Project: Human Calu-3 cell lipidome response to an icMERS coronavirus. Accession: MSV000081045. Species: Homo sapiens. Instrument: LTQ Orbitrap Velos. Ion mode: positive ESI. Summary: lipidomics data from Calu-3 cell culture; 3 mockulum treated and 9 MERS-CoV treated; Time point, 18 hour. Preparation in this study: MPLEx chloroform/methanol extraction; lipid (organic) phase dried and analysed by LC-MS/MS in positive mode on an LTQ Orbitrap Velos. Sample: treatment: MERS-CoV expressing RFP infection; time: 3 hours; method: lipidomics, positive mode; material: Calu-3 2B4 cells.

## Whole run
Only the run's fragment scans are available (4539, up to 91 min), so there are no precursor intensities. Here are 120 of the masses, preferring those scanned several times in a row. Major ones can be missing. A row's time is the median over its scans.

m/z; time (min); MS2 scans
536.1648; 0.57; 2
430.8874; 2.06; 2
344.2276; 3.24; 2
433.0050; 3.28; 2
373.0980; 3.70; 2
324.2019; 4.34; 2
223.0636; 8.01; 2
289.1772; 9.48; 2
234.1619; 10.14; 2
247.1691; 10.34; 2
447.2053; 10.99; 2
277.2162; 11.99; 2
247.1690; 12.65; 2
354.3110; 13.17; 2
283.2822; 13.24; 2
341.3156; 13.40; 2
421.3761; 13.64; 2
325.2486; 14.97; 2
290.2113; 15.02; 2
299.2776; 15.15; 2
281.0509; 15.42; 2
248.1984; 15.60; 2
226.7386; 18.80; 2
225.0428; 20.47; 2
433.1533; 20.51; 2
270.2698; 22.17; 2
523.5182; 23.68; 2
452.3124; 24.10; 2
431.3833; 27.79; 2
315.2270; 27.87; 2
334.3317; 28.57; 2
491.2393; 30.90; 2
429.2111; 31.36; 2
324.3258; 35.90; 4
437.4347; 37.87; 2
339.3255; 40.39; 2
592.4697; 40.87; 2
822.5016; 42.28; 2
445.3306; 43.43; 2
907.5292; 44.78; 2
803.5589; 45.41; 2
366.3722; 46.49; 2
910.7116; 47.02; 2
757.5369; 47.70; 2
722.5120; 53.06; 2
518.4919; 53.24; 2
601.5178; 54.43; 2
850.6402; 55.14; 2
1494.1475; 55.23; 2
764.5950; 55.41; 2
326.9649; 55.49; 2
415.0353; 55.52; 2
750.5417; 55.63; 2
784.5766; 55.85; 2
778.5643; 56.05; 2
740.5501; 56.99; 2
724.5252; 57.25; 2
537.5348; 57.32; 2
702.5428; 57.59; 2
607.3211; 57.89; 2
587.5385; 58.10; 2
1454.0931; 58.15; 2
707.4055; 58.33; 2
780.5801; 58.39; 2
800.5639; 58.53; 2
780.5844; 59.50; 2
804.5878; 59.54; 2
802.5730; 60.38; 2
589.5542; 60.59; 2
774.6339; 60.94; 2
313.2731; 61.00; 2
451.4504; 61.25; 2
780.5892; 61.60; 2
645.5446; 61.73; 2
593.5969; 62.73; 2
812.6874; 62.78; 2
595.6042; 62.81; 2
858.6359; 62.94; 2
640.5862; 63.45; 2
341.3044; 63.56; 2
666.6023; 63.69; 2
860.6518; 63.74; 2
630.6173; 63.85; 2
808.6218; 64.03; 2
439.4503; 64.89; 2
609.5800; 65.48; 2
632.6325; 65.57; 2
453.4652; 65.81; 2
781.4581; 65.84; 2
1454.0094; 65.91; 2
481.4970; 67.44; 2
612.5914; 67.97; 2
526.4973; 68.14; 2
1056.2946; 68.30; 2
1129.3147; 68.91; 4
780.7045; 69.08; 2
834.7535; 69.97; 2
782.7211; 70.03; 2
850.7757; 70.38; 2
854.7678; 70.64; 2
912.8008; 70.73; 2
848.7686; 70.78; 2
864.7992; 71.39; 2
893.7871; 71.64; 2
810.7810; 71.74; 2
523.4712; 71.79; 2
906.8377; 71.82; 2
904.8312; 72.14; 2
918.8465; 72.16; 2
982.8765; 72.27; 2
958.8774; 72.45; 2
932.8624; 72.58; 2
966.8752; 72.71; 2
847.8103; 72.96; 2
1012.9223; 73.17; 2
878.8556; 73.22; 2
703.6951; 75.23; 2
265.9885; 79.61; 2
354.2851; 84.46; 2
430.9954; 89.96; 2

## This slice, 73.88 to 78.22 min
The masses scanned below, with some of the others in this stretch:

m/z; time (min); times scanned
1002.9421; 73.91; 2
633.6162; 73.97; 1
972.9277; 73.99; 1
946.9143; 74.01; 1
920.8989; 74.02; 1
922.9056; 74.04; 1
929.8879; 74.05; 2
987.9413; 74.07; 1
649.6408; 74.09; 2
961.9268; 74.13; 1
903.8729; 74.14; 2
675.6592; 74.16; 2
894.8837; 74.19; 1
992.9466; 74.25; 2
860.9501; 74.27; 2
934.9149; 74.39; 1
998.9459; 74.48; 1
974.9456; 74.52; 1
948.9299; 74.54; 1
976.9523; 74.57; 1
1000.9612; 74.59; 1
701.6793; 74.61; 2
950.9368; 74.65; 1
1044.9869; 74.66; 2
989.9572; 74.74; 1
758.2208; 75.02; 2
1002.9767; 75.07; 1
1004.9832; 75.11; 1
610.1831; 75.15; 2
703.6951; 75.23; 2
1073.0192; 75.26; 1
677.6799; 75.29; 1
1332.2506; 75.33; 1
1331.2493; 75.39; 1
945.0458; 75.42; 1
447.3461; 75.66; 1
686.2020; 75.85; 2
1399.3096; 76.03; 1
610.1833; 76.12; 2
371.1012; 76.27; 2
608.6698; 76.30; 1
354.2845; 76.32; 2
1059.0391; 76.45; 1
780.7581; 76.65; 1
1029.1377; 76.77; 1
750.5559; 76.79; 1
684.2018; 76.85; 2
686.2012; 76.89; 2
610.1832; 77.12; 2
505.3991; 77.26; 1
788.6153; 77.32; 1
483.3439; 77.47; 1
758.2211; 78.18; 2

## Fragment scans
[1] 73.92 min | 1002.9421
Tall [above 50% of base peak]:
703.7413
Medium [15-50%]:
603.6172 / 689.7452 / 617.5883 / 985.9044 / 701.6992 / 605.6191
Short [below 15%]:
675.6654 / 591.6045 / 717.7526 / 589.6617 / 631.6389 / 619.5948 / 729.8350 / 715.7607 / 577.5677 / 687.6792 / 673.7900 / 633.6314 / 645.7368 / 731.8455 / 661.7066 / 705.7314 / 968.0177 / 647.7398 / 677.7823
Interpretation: Best ion formula, uncertain: C64H124NO6+.

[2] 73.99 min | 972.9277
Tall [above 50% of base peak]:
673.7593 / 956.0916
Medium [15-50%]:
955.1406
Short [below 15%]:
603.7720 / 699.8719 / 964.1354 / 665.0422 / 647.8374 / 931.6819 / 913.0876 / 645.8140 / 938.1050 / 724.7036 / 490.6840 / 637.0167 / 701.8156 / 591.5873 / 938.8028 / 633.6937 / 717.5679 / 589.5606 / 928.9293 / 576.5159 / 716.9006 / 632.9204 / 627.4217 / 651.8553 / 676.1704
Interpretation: Best ion formula, uncertain: C63H122NO5+. A better scan would help confirm this. Estimated probability 0.77.
Fragment ions: 673.7593 C48H97+

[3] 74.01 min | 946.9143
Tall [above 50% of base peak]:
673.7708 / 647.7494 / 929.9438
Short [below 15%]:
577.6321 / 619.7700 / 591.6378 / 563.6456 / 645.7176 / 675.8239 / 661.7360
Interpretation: Best ion formula, uncertain: C61H120NO5+. A better scan would help confirm this.

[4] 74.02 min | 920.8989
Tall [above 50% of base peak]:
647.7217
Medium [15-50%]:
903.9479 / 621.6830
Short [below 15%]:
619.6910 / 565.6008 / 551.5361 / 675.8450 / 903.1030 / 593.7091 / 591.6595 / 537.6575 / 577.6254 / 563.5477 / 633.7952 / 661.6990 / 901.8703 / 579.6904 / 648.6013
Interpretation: Best ion formula, uncertain: C59H118NO5+. A better scan would help confirm this.

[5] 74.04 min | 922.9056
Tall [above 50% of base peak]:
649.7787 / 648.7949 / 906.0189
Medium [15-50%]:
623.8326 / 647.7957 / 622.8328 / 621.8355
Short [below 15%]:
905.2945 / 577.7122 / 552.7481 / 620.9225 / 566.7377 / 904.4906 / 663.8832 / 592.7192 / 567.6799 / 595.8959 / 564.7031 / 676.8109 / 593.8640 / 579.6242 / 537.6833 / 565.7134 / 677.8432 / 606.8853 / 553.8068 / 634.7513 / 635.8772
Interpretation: Best ion formula, uncertain: C59H118NO5+. What was isolated is the M+2 isotope of that ion.

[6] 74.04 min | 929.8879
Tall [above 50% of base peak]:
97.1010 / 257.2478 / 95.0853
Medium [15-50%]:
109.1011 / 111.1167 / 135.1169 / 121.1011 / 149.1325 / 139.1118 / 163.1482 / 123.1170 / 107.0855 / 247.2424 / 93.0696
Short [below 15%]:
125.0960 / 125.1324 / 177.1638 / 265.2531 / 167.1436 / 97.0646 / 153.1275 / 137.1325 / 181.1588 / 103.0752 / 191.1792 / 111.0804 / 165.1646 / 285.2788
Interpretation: Likely formula C61H116O5 ([M+H]+, ion C61H117O5+). Estimated probability 0.81.
Fragment ions: 93.0696 C7H9+; 95.0853 C7H11+; 97.0646 C6H9O+; 97.1010 C7H13+; 103.0752 C5H11O2+; 107.0855 C8H11+; 109.1011 C8H13+; 111.0804 C7H11O+; 111.1167 C8H15+; 121.1011 C9H13+; 123.1170 C9H15+; 125.0960 C8H13O+; 125.1324 C9H17+; 135.1169 C10H15+; 137.1325 C10H17+; 139.1118 C9H15O+; 149.1325 C11H17+; 153.1275 C10H17O+; 163.1482 C12H19+; 165.1646 C12H21+; 167.1436 C11H19O+; 177.1638 C13H21+; 181.1588 C12H21O+; 191.1792 C14H23+; 247.2424 C18H31+; 257.2478 C16H33O2+; 265.2531 C18H33O+; 285.2788 C18H37O2+

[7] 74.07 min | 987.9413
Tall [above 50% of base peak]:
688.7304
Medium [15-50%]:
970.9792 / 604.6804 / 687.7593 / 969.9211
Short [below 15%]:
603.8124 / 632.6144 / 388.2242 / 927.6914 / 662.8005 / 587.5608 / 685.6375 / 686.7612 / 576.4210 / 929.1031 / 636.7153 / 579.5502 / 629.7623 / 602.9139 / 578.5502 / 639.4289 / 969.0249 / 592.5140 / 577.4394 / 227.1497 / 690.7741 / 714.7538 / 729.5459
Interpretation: Best ion formula, uncertain: C63H123N2O5+. Another ion of the same compound would help confirm this. Estimated probability 0.55.
Fragment ions: 578.5502 C37H72NO3+; 587.5608 C36H75O5+; 688.7304 C47H94NO+

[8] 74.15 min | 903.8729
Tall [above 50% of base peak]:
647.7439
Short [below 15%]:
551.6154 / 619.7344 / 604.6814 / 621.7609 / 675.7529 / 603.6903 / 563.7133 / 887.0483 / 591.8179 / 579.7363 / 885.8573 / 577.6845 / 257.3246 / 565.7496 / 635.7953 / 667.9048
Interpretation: Best ion formula, uncertain: C59H115O5+.
Fragment ions: 647.7439 C46H95+

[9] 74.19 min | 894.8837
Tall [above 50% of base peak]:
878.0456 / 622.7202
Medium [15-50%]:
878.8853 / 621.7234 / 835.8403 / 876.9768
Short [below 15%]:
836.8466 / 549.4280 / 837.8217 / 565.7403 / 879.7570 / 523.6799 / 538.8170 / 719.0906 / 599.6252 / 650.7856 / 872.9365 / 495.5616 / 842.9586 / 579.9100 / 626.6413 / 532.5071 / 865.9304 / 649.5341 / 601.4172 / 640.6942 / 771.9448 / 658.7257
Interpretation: Best ion formula, uncertain: C57H116NO5+. A better scan would help confirm this.

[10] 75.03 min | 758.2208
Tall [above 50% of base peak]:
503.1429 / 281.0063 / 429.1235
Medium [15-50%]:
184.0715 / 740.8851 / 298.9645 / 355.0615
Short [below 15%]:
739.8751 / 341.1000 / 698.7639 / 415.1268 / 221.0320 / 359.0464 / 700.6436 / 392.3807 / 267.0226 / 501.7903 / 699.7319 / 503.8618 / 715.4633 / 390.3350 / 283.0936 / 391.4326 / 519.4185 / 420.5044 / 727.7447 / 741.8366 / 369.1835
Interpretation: Likely siloxane background ion. A better scan would help confirm this. Estimated probability 0.93.

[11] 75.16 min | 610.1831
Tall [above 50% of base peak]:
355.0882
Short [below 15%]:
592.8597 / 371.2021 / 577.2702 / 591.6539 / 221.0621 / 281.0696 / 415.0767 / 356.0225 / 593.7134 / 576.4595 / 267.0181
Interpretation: Likely siloxane background ion. A better scan would help confirm this. Estimated probability 0.93.

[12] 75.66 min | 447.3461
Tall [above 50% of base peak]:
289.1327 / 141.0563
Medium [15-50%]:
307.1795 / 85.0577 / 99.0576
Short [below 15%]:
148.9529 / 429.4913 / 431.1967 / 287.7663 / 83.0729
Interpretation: Best ion formula, uncertain: C28H47O4+. A better scan would help confirm this. Much of the strong signal is not assigned to this ion.

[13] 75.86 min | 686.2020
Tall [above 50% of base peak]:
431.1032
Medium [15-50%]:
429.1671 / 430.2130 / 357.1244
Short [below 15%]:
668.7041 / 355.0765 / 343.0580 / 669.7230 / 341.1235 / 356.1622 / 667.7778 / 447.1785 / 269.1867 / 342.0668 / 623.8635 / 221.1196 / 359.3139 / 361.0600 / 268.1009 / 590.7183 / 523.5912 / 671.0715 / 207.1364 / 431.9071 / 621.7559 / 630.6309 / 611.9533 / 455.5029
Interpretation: Likely siloxane background ion. A better scan would help confirm this. Estimated probability 0.93.

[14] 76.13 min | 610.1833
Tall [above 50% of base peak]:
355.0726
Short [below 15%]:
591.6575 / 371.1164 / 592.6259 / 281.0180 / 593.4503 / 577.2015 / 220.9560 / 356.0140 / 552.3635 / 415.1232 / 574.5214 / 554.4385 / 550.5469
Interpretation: Likely siloxane background ion. A better scan would help confirm this. Estimated probability 0.93.

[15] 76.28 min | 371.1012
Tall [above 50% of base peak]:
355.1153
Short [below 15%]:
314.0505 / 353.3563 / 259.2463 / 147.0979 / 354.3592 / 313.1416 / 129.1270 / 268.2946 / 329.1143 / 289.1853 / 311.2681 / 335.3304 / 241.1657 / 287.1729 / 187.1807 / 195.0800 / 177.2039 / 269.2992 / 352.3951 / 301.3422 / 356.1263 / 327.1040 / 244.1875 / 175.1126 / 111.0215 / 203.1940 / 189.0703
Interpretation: Likely siloxane background ion. A better scan would help confirm this. Estimated probability 0.93.

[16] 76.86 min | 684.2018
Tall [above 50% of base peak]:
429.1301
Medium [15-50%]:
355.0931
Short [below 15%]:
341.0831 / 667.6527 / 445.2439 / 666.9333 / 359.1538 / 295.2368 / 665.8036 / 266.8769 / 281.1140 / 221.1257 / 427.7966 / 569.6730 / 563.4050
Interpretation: Likely siloxane background ion. A better scan would help confirm this. Estimated probability 0.93.

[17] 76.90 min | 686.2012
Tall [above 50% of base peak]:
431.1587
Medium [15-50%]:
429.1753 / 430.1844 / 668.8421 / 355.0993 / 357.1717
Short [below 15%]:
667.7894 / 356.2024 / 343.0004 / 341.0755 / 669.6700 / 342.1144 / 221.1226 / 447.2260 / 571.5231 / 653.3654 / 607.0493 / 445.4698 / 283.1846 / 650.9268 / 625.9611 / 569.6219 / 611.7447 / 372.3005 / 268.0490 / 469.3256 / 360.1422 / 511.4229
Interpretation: Likely siloxane background ion. A better scan would help confirm this. Estimated probability 0.93.

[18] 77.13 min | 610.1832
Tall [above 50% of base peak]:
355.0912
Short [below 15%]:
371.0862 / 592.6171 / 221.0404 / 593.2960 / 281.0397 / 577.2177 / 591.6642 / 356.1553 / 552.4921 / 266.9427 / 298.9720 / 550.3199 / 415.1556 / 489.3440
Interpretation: Likely siloxane background ion. A better scan would help confirm this. Estimated probability 0.93.

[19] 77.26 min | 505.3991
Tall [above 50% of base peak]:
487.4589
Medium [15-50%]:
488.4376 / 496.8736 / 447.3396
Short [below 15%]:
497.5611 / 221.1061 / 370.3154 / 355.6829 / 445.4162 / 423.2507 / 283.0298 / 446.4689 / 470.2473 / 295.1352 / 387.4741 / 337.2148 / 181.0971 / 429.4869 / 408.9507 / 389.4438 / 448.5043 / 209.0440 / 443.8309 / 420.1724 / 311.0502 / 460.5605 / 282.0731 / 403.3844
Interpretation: Best ion formula, uncertain: C30H53N2O4+. A better scan would help confirm this. Much of the strong signal is not assigned to this ion.

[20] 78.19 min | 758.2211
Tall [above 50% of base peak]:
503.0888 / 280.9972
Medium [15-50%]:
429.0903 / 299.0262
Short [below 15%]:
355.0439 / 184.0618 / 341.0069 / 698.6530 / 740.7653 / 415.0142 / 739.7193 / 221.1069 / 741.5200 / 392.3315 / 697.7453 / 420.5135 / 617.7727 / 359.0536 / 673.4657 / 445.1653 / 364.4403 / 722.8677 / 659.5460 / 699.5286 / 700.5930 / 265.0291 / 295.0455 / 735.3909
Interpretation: Likely siloxane background ion. A better scan would help confirm this. Estimated probability 0.93.

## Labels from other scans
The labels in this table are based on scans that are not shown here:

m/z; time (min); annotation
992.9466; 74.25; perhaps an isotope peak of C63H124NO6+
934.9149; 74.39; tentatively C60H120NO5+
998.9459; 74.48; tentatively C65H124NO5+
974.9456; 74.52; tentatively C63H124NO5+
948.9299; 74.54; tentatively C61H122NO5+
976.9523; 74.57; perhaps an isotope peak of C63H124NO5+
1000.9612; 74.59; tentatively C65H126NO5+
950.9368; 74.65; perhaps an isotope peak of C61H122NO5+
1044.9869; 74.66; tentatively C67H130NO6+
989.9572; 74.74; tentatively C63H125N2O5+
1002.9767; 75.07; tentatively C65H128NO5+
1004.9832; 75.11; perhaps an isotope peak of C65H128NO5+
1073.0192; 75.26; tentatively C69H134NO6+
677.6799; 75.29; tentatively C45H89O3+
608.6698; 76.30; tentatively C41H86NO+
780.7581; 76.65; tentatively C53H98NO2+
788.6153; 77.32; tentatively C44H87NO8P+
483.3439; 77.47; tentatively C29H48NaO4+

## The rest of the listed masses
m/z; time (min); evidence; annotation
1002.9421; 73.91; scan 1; tentatively C64H124NO6+
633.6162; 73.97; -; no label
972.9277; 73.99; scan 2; tentatively C63H122NO5+
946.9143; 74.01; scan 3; tentatively C61H120NO5+
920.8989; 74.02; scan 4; tentatively C59H118NO5+
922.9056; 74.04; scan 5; perhaps an isotope peak of C59H118NO5+
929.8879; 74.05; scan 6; probably C61H116O5 [M+H]+
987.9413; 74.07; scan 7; tentatively C63H123N2O5+
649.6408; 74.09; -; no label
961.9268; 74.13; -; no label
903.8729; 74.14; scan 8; tentatively C59H115O5+
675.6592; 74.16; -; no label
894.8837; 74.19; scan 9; tentatively C57H116NO5+
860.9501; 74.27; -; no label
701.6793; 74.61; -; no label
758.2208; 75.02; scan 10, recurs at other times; probably a siloxane background ion (perhaps background, or a peak's tail)
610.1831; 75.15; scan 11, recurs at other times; probably a siloxane background ion (perhaps background, or a peak's tail)
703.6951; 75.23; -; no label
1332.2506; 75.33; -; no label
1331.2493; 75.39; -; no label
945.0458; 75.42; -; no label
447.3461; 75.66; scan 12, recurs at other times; tentatively C28H47O4+ (the spectrum may be mixed) (perhaps background, or a peak's tail)
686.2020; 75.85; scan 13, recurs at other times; probably a siloxane background ion (perhaps background, or a peak's tail)
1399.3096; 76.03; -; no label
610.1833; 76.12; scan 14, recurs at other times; probably a siloxane background ion (perhaps background, or a peak's tail)
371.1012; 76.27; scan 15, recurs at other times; probably a siloxane background ion (perhaps background, or a peak's tail)
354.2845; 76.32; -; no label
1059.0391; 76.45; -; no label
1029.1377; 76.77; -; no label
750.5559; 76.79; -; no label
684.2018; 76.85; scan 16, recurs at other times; probably a siloxane background ion (perhaps background, or a peak's tail)
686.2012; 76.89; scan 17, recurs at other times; probably a siloxane background ion (perhaps background, or a peak's tail)
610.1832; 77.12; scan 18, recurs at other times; probably a siloxane background ion (perhaps background, or a peak's tail)
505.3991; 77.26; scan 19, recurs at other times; tentatively C30H53N2O4+ (the spectrum may be mixed) (perhaps background, or a peak's tail)
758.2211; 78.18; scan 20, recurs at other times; probably a siloxane background ion (perhaps background, or a peak's tail)